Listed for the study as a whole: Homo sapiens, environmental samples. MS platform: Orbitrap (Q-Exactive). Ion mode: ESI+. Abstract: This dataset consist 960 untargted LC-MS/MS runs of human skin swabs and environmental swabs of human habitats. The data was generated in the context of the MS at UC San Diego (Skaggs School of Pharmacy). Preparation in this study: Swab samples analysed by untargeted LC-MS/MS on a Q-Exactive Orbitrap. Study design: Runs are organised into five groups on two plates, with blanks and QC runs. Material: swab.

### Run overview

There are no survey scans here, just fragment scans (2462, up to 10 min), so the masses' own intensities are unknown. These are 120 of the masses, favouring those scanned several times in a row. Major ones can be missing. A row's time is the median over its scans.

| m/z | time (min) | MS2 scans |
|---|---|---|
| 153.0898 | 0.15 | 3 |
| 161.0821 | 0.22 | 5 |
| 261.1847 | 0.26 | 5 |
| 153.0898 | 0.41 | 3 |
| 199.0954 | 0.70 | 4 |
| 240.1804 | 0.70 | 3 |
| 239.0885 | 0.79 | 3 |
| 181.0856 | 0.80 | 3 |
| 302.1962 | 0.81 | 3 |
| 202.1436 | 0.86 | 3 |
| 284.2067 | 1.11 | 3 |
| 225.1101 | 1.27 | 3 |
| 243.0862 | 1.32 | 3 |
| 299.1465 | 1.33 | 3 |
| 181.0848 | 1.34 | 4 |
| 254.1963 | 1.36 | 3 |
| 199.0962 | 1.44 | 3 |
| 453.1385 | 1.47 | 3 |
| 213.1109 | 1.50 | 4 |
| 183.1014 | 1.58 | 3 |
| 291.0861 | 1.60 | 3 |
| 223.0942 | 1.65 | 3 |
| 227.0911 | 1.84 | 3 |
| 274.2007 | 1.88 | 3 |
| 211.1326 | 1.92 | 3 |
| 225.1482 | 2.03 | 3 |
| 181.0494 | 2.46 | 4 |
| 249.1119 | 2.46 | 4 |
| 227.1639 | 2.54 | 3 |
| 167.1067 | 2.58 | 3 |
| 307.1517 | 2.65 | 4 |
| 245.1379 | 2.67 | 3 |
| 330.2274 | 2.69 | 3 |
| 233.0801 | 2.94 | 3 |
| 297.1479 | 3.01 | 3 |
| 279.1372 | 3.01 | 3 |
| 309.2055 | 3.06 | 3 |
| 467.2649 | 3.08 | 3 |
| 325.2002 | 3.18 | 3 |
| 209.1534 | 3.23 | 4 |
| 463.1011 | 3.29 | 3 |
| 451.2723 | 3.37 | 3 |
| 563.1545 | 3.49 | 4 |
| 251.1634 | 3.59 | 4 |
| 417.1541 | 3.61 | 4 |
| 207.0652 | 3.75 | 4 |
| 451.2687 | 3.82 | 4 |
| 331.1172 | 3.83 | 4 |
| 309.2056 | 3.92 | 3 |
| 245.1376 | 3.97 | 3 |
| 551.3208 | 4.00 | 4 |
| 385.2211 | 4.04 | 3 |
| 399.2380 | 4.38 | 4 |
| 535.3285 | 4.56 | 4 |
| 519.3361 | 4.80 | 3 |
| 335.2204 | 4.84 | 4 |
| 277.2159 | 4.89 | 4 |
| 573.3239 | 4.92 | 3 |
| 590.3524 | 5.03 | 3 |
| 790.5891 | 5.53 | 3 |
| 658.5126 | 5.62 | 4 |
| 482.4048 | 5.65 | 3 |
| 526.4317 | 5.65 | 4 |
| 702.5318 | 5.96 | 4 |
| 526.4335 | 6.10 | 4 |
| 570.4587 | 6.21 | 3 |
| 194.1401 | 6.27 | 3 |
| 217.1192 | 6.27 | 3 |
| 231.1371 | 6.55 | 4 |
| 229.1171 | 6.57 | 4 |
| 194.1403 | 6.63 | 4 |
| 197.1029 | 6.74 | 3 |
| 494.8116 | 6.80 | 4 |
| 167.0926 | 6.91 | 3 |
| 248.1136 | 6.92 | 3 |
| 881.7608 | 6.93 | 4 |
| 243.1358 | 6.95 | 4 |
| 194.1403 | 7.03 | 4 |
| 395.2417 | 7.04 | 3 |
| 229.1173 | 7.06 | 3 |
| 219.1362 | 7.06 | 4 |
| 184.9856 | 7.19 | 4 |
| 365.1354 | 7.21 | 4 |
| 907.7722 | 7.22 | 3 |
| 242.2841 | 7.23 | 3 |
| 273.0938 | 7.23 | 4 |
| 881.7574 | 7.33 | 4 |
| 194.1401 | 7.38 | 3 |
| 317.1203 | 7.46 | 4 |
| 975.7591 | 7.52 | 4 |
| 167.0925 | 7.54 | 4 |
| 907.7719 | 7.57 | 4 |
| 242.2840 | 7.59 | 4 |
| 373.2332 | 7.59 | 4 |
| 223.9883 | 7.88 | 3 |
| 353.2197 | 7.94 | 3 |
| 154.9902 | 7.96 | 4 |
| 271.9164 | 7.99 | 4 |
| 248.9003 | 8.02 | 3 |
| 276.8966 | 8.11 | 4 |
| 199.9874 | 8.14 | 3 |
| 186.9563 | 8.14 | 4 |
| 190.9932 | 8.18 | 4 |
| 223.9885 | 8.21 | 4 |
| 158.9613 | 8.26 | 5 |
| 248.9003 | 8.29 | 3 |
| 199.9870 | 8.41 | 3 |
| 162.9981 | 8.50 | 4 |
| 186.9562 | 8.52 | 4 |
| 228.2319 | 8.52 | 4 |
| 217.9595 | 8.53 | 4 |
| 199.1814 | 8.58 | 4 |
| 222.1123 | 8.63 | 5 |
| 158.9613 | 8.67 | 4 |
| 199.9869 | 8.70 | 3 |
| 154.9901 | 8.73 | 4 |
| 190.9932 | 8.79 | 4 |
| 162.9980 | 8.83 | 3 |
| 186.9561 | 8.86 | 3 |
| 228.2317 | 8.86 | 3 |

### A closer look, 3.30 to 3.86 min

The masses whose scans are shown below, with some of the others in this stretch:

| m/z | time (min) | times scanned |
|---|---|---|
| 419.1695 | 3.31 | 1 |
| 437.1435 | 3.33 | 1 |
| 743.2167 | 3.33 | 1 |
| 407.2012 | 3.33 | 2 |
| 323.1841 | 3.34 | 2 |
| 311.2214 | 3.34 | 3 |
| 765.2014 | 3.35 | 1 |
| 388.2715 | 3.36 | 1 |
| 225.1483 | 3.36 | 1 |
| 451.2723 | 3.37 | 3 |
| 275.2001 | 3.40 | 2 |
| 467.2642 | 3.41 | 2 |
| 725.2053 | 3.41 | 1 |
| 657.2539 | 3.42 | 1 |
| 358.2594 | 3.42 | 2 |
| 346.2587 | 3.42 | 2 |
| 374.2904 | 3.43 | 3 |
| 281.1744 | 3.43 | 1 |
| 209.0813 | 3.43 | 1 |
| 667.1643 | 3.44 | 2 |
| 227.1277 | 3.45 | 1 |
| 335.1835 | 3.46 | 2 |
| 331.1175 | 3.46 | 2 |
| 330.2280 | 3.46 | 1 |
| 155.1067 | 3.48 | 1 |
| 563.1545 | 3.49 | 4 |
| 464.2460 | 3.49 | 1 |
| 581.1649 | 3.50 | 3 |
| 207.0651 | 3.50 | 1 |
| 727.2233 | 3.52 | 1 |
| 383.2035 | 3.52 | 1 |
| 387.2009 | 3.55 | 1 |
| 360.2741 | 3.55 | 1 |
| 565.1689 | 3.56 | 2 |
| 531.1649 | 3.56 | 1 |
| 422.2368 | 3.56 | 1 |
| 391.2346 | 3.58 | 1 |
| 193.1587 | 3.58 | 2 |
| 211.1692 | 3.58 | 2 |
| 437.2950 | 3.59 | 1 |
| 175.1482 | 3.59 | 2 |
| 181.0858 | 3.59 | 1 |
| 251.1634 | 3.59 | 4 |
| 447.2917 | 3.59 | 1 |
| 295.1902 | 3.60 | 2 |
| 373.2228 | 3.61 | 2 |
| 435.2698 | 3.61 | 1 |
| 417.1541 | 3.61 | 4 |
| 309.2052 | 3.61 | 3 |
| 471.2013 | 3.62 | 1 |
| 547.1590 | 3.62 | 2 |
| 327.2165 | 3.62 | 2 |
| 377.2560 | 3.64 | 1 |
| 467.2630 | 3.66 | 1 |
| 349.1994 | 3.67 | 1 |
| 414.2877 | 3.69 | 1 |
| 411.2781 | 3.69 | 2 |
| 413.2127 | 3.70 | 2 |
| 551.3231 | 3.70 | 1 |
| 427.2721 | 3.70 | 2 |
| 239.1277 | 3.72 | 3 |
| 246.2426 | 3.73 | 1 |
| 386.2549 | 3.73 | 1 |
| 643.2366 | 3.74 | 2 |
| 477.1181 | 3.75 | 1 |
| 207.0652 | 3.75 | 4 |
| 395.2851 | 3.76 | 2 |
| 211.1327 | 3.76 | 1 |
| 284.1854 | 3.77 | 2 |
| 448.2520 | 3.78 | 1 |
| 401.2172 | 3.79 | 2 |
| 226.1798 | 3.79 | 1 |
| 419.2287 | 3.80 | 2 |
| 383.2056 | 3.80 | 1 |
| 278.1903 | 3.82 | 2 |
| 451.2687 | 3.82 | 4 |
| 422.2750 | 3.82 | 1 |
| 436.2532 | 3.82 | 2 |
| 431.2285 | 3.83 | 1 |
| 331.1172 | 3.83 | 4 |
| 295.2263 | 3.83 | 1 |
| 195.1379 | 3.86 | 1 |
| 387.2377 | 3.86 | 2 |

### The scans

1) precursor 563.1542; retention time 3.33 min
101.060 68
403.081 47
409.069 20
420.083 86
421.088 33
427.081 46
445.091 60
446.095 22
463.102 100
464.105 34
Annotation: Tentative composition C30H27O11+. (p = 0.51).
Annotated peaks:
- 101.060 C5H9O2+
- 403.081 C23H15O7+
- 420.083 C23H16O8+•
- 427.081 C25H15O7+
- 445.091 C25H17O8+
- 463.102 C25H19O9+

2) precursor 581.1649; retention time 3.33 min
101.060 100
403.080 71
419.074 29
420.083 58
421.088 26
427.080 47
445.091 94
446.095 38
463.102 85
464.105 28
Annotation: Ion C30H29O12+, likely [M+H]+ of C30H28O12; structure open. (p = 0.92).
Annotated peaks:
- 101.060 C5H9O2+
- 403.080 C23H15O7+
- 445.091 C25H17O8+
- 463.102 C25H19O9+

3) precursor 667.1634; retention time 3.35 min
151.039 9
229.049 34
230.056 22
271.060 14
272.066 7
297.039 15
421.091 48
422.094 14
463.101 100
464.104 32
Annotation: Ion C33H31O15+, likely [M+H]+ of C33H30O15; structure open.

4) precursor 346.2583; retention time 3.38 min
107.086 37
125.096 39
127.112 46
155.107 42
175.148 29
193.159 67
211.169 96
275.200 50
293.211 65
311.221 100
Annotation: Ion C18H36NO5+, likely [M+NH4]+ of C18H32O5; structure open. (p = 0.90).
Annotated peaks:
- 107.086 C8H11+
- 127.112 C8H15O+
- 155.107 C9H15O2+
- 175.148 C13H19+
- 211.169 C13H23O2+
- 275.200 C18H27O2+
- 293.211 C18H29O3+
- 311.221 C18H31O4+

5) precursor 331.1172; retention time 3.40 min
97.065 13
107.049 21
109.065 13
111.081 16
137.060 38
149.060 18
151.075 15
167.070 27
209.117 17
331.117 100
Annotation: Tentative composition C18H19O6+. (p = 0.81).
Annotated peaks:
- 97.065 C6H9O+
- 107.049 C7H7O+
- 109.065 C7H9O+
- 111.081 C7H11O+
- 137.060 C8H9O2+
- 149.060 C9H9O2+
- 151.075 C9H11O2+
- 167.070 C9H11O3+
- 331.117 precursor

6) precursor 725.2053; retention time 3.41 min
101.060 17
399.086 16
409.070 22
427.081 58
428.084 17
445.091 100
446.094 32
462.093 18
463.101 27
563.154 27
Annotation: Mass differences fit C6H10O5 to 563.154. Small ions: 101.060 C5H9O2+. No formula scored well. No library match.

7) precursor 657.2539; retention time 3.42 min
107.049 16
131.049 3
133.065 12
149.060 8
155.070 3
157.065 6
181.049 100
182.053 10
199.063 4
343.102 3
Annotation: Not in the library, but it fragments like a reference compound (O=C(CCc1ccc(O)cc1)CC(CCc1ccc(O)cc1)OC1OC(COC(=O)C=Cc2ccc(O)cc2)C(O)C(O)C1O) offset by +34.0055 = +H2O2. Likely C34H40O13, observed as [M+H]+. Likely change: two hydroxyls across a double bond. The scaffold is a hypothesis.
Annotated peaks:
- 107.049 C7H7O+
- 131.049 C9H7O+
- 133.065 C9H9O+
- 149.060 C9H9O2+
- 157.065 C11H9O+
- 181.049 C9H9O4+

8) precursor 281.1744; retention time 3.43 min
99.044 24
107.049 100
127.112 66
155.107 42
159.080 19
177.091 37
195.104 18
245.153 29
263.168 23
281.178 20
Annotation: Ion C16H25O4+, likely [M+H]+ of C16H24O4; structure open. (p = 0.95).
Annotated peaks:
- 99.044 C5H7O2+
- 107.049 C7H7O+
- 127.112 C8H15O+
- 155.107 C9H15O2+
- 177.091 C11H13O2+
- 245.153 C16H21O2+

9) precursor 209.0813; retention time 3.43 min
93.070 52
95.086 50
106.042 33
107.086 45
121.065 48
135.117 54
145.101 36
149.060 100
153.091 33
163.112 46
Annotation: The ion is C11H13O4+. (p = 1.00).
Annotated peaks:
- 93.070 C7H9+
- 95.086 C7H11+
- 106.042 C7H6O+•
- 107.086 C8H11+
- 121.065 C8H9O+
- 149.060 C9H9O2+
- 153.091 C9H13O2+

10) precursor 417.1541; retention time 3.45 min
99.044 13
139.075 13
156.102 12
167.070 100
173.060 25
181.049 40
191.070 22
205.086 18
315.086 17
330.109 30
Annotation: The ion is C22H25O8+. (p = 0.97).
Annotated peaks:
- 99.044 C5H7O2+
- 139.075 C8H11O2+
- 167.070 C9H11O3+
- 173.060 C11H9O2+
- 181.049 C9H9O4+
- 191.070 C11H11O3+
- 205.086 C12H13O3+
- 315.086 C17H15O6+
- 330.109 C18H18O6+•

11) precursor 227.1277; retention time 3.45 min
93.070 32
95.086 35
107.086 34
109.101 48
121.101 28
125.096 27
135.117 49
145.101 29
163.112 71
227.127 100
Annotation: The ion is C12H19O4+. (p = 1.00).
Annotated peaks:
- 93.070 C7H9+
- 95.086 C7H11+
- 107.086 C8H11+
- 109.101 C8H13+
- 135.117 C10H15+
- 145.101 C11H13+
- 163.112 C11H15O+
- 227.127 precursor

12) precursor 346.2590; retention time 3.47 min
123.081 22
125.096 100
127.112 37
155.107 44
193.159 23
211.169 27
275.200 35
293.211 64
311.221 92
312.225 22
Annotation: Ion C18H36NO5+, likely [M+NH4]+ of C18H32O5; structure open. (p = 0.90).
Annotated peaks:
- 127.112 C8H15O+
- 155.107 C9H15O2+
- 211.169 C13H23O2+
- 275.200 C18H27O2+
- 293.211 C18H29O3+
- 311.221 C18H31O4+

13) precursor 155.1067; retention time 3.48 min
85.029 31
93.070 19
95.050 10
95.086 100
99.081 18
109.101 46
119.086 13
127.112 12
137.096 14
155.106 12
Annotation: The ion is C9H15O2+. (p = 1.00).
Annotated peaks:
- 85.029 C4H5O2+
- 93.070 C7H9+
- 95.050 C6H7O+
- 95.086 C7H11+
- 99.081 C6H11O+
- 109.101 C8H13+
- 119.086 C9H11+
- 127.112 C8H15O+
- 137.096 C9H13O+
- 155.106 precursor

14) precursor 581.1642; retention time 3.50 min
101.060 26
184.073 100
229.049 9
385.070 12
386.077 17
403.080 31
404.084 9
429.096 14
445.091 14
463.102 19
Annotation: Small ions: 101.060 C5H9O2+. No formula scored well. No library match.

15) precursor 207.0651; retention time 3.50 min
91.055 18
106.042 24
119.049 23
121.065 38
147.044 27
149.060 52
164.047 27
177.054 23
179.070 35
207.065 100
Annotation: The ion is C11H11O4+. (p = 1.00).
Annotated peaks:
- 91.055 C7H7+
- 106.042 C7H6O+•
- 119.049 C8H7O+
- 121.065 C8H9O+
- 147.044 C9H7O2+
- 149.060 C9H9O2+
- 164.047 C9H8O3+•
- 177.054 C10H9O3+
- 179.070 C10H11O3+
- 207.065 precursor

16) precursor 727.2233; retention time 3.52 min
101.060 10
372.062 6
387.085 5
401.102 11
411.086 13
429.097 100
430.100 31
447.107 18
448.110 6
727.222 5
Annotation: Ion C36H39O16+, likely [M+H]+ of C36H38O16; structure open. (p = 0.81).
Annotated peaks:
- 101.060 C5H9O2+
- 401.102 C24H17O6+
- 411.086 C25H15O6+
- 429.097 C25H17O7+
- 447.107 C25H19O8+
- 727.222 precursor
Candidates for C36H38O16 [M+H]+, with the chance of each:
- CC1OC(C)C(O)C2=C1C(=O)c1c(O)cc(O)c(-c3c4c(c(O)c5c(OC6OC(CO)C(O)C(O)C6O)cc(O)cc35)C(C)OC(C)C4O)c1C2=O, p=0.21
- CC1CC2=C(C(=O)c3c(O)cc4c(c3C2=O)C2(O)c3cc(O)cc(OC5OC(CO)C(O)C(O)C5O)c3C(=O)C3C(C)OC(C)C(O)C32O4)C(C)O1, p=0.04
- CC1CC2=C(C(=O)c3c(O)cc4c(c3C2=O)OC2c3cc(O)cc(OC5OC(CO)C(O)C(O)C5O)c3C(=O)C3C(C)OC(C)C(O)C23O4)C(C)O1, p=0.03
- none of these, p=0.72

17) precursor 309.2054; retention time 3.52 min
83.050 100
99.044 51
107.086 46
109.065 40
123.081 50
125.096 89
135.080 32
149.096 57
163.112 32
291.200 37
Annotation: The ion is C18H29O4+. (p = 1.00).
Annotated peaks:
- 83.050 C5H7O+
- 99.044 C5H7O2+
- 107.086 C8H11+
- 109.065 C7H9O+
- 149.096 C10H13O+
- 163.112 C11H15O+

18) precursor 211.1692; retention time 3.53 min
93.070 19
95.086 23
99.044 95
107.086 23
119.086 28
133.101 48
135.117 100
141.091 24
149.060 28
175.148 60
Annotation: The ion is C13H23O2+. (p = 1.00).
Annotated peaks:
- 93.070 C7H9+
- 95.086 C7H11+
- 99.044 C5H7O2+
- 107.086 C8H11+
- 133.101 C10H13+
- 135.117 C10H15+
- 141.091 C8H13O2+
- 175.148 C13H19+

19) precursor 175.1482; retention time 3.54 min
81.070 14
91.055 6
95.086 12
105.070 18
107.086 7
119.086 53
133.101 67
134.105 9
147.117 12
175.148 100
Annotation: The ion is C13H19+. (p = 1.00).
Annotated peaks:
- 81.070 C6H9+
- 91.055 C7H7+
- 95.086 C7H11+
- 105.070 C8H9+
- 107.086 C8H11+
- 119.086 C9H11+
- 133.101 C10H13+
- 147.117 C11H15+
- 175.148 precursor
Candidates for C13H20O [M+H-H2O]+, with the chance of each:
- 2,5,5-trimethyl-1,3,6,7-tetrahydronaphthalen-2-ol, CC1(O)CC=C2C(=CCCC2(C)C)C1, p=0.12
- CC1=CC2=CC(O)CC(C)(C)C2CC1 (in silico), p=0.03
- none of these, p=0.85

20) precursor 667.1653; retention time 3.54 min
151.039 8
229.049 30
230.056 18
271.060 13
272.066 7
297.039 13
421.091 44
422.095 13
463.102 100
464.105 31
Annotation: Ion C33H31O15+, likely [M+H]+ of C33H30O15; structure open. (p = 0.95).
Annotated peaks:
- 151.039 C8H7O3+
- 229.049 C13H9O4+
- 271.060 C15H11O5+
- 297.039 C16H9O6+
- 421.091 C23H17O8+
- 463.102 C25H19O9+

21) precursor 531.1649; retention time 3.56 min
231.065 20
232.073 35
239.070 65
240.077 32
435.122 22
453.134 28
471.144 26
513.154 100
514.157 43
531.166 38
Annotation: Tentative composition C30H27O9+. (p = 0.83).
Annotated peaks:
- 231.065 C13H11O4+
- 232.073 C13H12O4+•
- 239.070 C15H11O3+
- 435.122 C28H19O5+
- 453.134 C28H21O6+
- 471.144 C28H23O7+
- 513.154 C30H25O8+
- 531.166 precursor

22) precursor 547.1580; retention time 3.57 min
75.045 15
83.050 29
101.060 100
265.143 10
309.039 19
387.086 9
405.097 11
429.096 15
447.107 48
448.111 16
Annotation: Small ions: 101.060 C5H9O2+, 83.050 C5H7O+, 75.045 C3H7O2+. No formula scored well. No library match.

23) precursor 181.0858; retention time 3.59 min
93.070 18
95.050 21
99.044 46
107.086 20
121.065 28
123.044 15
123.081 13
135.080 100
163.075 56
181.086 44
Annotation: The ion is C10H13O3+. (p = 1.00).
Annotated peaks:
- 93.070 C7H9+
- 95.050 C6H7O+
- 99.044 C5H7O2+
- 107.086 C8H11+
- 121.065 C8H9O+
- 123.044 C7H7O2+
- 163.075 C10H11O2+
- 181.086 precursor

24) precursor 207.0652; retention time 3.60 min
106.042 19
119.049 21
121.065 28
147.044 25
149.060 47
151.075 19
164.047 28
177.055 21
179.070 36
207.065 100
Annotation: The ion is C11H11O4+. (p = 1.00).
Annotated peaks:
- 106.042 C7H6O+•
- 119.049 C8H7O+
- 121.065 C8H9O+
- 147.044 C9H7O2+
- 149.060 C9H9O2+
- 151.075 C9H11O2+
- 164.047 C9H8O3+•
- 177.055 C10H9O3+
- 179.070 C10H11O3+
- 207.065 precursor

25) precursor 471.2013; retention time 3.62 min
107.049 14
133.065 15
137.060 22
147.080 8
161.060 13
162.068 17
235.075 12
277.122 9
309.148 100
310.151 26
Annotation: Tentative composition C26H31O8+. (p = 0.75).
Annotated peaks:
- 107.049 C7H7O+
- 133.065 C9H9O+
- 137.060 C8H9O2+
- 147.080 C10H11O+
- 161.060 C10H9O2+
- 162.068 C10H10O2+•
- 235.075 C16H11O2+
- 309.148 C20H21O3+

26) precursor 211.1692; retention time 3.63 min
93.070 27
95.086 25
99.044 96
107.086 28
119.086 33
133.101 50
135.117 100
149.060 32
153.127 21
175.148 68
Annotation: Ion C13H23O2+, likely [M+H]+ of C13H22O2; structure open. (p = 0.97).
Annotated peaks:
- 93.070 C7H9+
- 95.086 C7H11+
- 99.044 C5H7O2+
- 107.086 C8H11+
- 133.101 C10H13+
- 135.117 C10H15+
- 153.127 C10H17O+
- 175.148 C13H19+

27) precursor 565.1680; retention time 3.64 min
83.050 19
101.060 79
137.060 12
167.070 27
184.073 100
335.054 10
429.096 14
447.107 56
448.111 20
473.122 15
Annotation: Small ions: 101.060 C5H9O2+, 83.050 C5H7O+. No formula scored well. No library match.

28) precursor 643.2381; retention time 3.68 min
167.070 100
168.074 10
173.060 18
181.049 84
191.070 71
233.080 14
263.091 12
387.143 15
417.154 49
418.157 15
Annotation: Ion C33H39O13+, likely [M+H]+ of C33H38O13; structure open. (p = 0.90). Class: Furanoid lignans.
Annotated peaks:
- 167.070 C9H11O3+
- 173.060 C11H9O2+
- 181.049 C9H9O4+
- 191.070 C11H11O3+
- 233.080 C13H13O4+
- 263.091 C14H15O5+
- 417.154 C22H25O8+

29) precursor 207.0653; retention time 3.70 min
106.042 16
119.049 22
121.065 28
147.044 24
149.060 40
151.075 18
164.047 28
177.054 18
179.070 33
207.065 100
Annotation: The ion is C11H11O4+. (p = 1.00).
Annotated peaks:
- 106.042 C7H6O+•
- 119.049 C8H7O+
- 121.065 C8H9O+
- 147.044 C9H7O2+
- 149.060 C9H9O2+
- 151.075 C9H11O2+
- 164.047 C9H8O3+•
- 177.054 C10H9O3+
- 179.070 C10H11O3+
- 207.065 precursor

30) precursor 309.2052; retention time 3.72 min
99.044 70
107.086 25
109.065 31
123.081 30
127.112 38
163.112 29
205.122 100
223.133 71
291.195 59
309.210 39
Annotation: The ion is C18H29O4+. (p = 0.99).
Annotated peaks:
- 99.044 C5H7O2+
- 107.086 C8H11+
- 109.065 C7H9O+
- 127.112 C8H15O+
- 163.112 C11H15O+
- 205.122 C13H17O2+
- 223.133 C13H19O3+
- 309.210 precursor

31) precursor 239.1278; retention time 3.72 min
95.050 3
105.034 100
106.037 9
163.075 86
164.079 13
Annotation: Ion C13H19O4+, likely [M+H]+ of C13H18O4; structure open. (p = 0.97). Class: Benzene and substituted derivatives.
Annotated peaks:
- 105.034 C7H5O+
- 163.075 C10H11O2+

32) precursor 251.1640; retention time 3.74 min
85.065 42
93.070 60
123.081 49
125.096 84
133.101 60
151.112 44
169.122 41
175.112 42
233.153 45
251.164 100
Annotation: The ion is C15H23O3+. (p = 1.00).
Annotated peaks:
- 85.065 C5H9O+
- 93.070 C7H9+
- 133.101 C10H13+
- 151.112 C10H15O+
- 169.122 C10H17O2+
- 175.112 C12H15O+
- 233.153 C15H21O2+
- 251.164 precursor

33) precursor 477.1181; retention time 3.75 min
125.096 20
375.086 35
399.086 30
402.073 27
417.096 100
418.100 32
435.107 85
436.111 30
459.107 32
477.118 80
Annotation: Tentative composition C26H21O9+. (p = 0.85).
Annotated peaks:
- 375.086 C22H15O6+
- 399.086 C24H15O6+
- 402.073 C23H14O7+•
- 417.096 C24H17O7+
- 435.107 C24H19O8+
- 459.107 C26H19O8+
- 477.118 precursor

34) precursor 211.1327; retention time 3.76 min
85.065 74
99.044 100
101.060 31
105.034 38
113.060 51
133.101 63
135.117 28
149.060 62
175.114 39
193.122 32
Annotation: The ion is C12H19O3+. (p = 1.00).
Annotated peaks:
- 85.065 C5H9O+
- 99.044 C5H7O2+
- 101.060 C5H9O2+
- 105.034 C7H5O+
- 113.060 C6H9O2+
- 133.101 C10H13+
- 135.117 C10H15+
- 149.060 C9H9O2+
- 193.122 C12H17O2+

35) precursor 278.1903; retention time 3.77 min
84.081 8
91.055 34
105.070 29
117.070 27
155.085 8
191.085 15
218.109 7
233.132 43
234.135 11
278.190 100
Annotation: Amitriptyline, C20H23N, [M+H]+, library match (level 2). SMILES CN(C)CCC=C1c2ccccc2CCc2ccccc21. Class: Benzenoids > Dibenzocycloheptenes.
Annotated peaks:
- 84.081 C5H10N+
- 91.055 C7H7+ benzyl/tropylium
- 105.070 C8H9+
- 117.070 C9H9+
- 155.085 C12H11+
- 191.085 C15H11+
- 218.109 C17H14+•
- 233.132 C18H17+
- 278.190 precursor

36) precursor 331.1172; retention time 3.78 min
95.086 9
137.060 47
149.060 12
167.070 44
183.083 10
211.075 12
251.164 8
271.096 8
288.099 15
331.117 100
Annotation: Ion C18H19O6+, likely [M+H]+ of C18H18O6; structure open. (p = 0.80).
Annotated peaks:
- 95.086 C7H11+
- 137.060 C8H9O2+
- 149.060 C9H9O2+
- 167.070 C9H11O3+
- 211.075 C14H11O2+
- 288.099 C16H16O5+•
- 331.117 precursor

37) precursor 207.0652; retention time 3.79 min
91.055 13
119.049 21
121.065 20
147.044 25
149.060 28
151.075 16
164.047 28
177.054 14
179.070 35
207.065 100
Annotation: The ion is C11H11O4+. (p = 1.00).
Annotated peaks:
- 91.055 C7H7+
- 119.049 C8H7O+
- 121.065 C8H9O+
- 147.044 C9H7O2+
- 149.060 C9H9O2+
- 151.075 C9H11O2+
- 164.047 C9H8O3+•
- 177.054 C10H9O3+
- 179.070 C10H11O3+
- 207.065 precursor
Candidates, with the chance of each:
- 4-(hydroxymethyl)-5,7-dimethoxy-3H-2-benzofuran-1-one, COc1cc(OC)c2c(c1CO)COC2=O as [M+H-H2O]+, p=0.07
- 5,7-dimethoxy-1-benzofuran-2-carbaldehyde, COc1cc(OC)c2oc(C=O)cc2c1 as [M+H]+, p=0.04
- none of these, p=0.89

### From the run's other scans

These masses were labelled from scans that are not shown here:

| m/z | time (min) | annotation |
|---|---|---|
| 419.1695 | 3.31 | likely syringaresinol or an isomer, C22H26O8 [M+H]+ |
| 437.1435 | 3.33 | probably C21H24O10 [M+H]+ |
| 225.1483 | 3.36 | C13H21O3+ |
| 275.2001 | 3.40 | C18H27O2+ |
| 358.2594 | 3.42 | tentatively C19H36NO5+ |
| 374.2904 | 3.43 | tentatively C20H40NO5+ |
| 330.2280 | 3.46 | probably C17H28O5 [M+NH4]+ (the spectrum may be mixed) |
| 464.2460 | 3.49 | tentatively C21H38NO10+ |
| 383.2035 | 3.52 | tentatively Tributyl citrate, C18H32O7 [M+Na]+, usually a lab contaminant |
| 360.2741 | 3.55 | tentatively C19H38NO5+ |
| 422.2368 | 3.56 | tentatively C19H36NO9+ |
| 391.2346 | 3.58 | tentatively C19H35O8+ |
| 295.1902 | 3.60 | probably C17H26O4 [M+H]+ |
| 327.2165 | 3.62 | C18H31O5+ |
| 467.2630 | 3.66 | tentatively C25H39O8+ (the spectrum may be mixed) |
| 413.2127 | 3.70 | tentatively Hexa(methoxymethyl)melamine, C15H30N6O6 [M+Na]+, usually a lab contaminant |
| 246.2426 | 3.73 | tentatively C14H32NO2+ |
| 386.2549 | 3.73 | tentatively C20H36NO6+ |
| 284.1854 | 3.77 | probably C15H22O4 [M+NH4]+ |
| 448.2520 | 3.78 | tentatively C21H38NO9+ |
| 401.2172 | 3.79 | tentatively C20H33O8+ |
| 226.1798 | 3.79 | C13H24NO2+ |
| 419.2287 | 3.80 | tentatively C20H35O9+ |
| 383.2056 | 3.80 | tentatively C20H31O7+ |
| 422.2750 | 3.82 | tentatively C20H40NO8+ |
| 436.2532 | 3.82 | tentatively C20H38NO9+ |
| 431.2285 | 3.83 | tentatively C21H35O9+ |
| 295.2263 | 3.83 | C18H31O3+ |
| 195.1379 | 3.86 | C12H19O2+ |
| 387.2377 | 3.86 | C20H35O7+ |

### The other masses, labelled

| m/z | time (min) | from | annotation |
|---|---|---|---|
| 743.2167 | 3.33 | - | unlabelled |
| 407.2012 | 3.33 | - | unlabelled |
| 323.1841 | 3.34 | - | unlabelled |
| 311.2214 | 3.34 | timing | probably [M+H-H2O]+ of the molecule that gives 346.2587 (C18H32O5) |
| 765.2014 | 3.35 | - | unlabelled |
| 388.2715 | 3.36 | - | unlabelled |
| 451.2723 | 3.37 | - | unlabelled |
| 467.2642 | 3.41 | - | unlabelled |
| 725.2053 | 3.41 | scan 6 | unlabelled |
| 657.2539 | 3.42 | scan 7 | probably C34H40O13 [M+H]+ |
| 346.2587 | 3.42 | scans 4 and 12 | probably C18H32O5 [M+NH4]+ |
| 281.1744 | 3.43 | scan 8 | probably C16H24O4 [M+H]+ |
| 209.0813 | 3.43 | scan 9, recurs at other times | C11H13O4+ (perhaps background, or a peak's tail) |
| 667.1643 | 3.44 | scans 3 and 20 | probably C33H30O15 [M+H]+ |
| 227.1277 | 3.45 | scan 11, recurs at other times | C12H19O4+ (perhaps background, or a peak's tail) |
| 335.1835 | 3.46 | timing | probably [M+Na]+ of the molecule that gives 330.2280 (C17H28O5) |
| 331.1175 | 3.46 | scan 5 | tentatively C18H19O6+ |
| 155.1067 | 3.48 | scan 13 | C9H15O2+ |
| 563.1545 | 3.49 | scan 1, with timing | probably [M+H-H2O]+ of the molecule that gives 581.1649 (C30H28O12) |
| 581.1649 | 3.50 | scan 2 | probably C30H28O12 [M+H]+ |
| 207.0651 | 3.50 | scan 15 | C11H11O4+ |
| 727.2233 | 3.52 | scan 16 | probably C36H38O16 [M+H]+ |
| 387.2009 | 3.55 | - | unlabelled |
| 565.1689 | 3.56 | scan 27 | unlabelled |
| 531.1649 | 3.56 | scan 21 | tentatively C30H27O9+ |
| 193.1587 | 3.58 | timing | probably [M+H-H2O]+ of the molecule that gives 211.1692 (C13H22O2) |
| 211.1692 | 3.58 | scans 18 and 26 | probably C13H22O2 [M+H]+ |
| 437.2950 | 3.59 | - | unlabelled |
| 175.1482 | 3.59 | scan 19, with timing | probably [M+H-2H2O]+ of the molecule that gives 211.1692 (C13H22O2) |
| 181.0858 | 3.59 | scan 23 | C10H13O3+ |
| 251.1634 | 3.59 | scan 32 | C15H23O3+ |
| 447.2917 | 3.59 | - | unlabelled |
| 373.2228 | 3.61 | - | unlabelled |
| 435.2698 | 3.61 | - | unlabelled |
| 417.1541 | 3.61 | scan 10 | C22H25O8+ |
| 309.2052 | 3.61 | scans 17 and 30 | C18H29O4+ |
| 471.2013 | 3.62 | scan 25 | tentatively C26H31O8+ |
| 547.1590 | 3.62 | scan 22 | unlabelled |
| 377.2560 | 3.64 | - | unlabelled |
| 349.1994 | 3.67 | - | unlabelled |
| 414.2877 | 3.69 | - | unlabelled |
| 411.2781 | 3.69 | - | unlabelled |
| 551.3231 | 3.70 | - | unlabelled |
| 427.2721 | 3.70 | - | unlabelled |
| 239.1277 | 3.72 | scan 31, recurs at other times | probably C13H18O4 [M+H]+ (perhaps background, or a peak's tail) |
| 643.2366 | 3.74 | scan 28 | probably C33H38O13 [M+H]+ |
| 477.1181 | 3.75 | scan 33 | tentatively C26H21O9+ |
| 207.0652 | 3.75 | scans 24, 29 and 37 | C11H11O4+ |
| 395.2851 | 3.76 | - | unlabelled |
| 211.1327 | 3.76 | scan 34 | C12H19O3+ |
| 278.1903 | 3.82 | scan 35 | putatively Amitriptyline, C20H23N [M+H]+ |
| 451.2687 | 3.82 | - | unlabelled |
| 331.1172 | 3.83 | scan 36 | probably C18H18O6 [M+H]+ |

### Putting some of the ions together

- At 3.42 min, 2 masses probably come from one molecule, C18H32O5: 346.2587 [M+NH4]+ and 311.2214 [M+H-H2O]+.
- At 3.46 min, 2 masses probably come from one molecule, C17H28O5: 330.2280 [M+NH4]+ and 335.1835 [M+Na]+.
- At 3.50 min, 2 masses probably come from one molecule, C30H28O12: 581.1649 [M+H]+ and 563.1545 [M+H-H2O]+.
- At 3.58 min, 3 masses probably come from one molecule, C13H22O2: 211.1692 [M+H]+, 193.1587 [M+H-H2O]+ and 175.1482 [M+H-2H2O]+.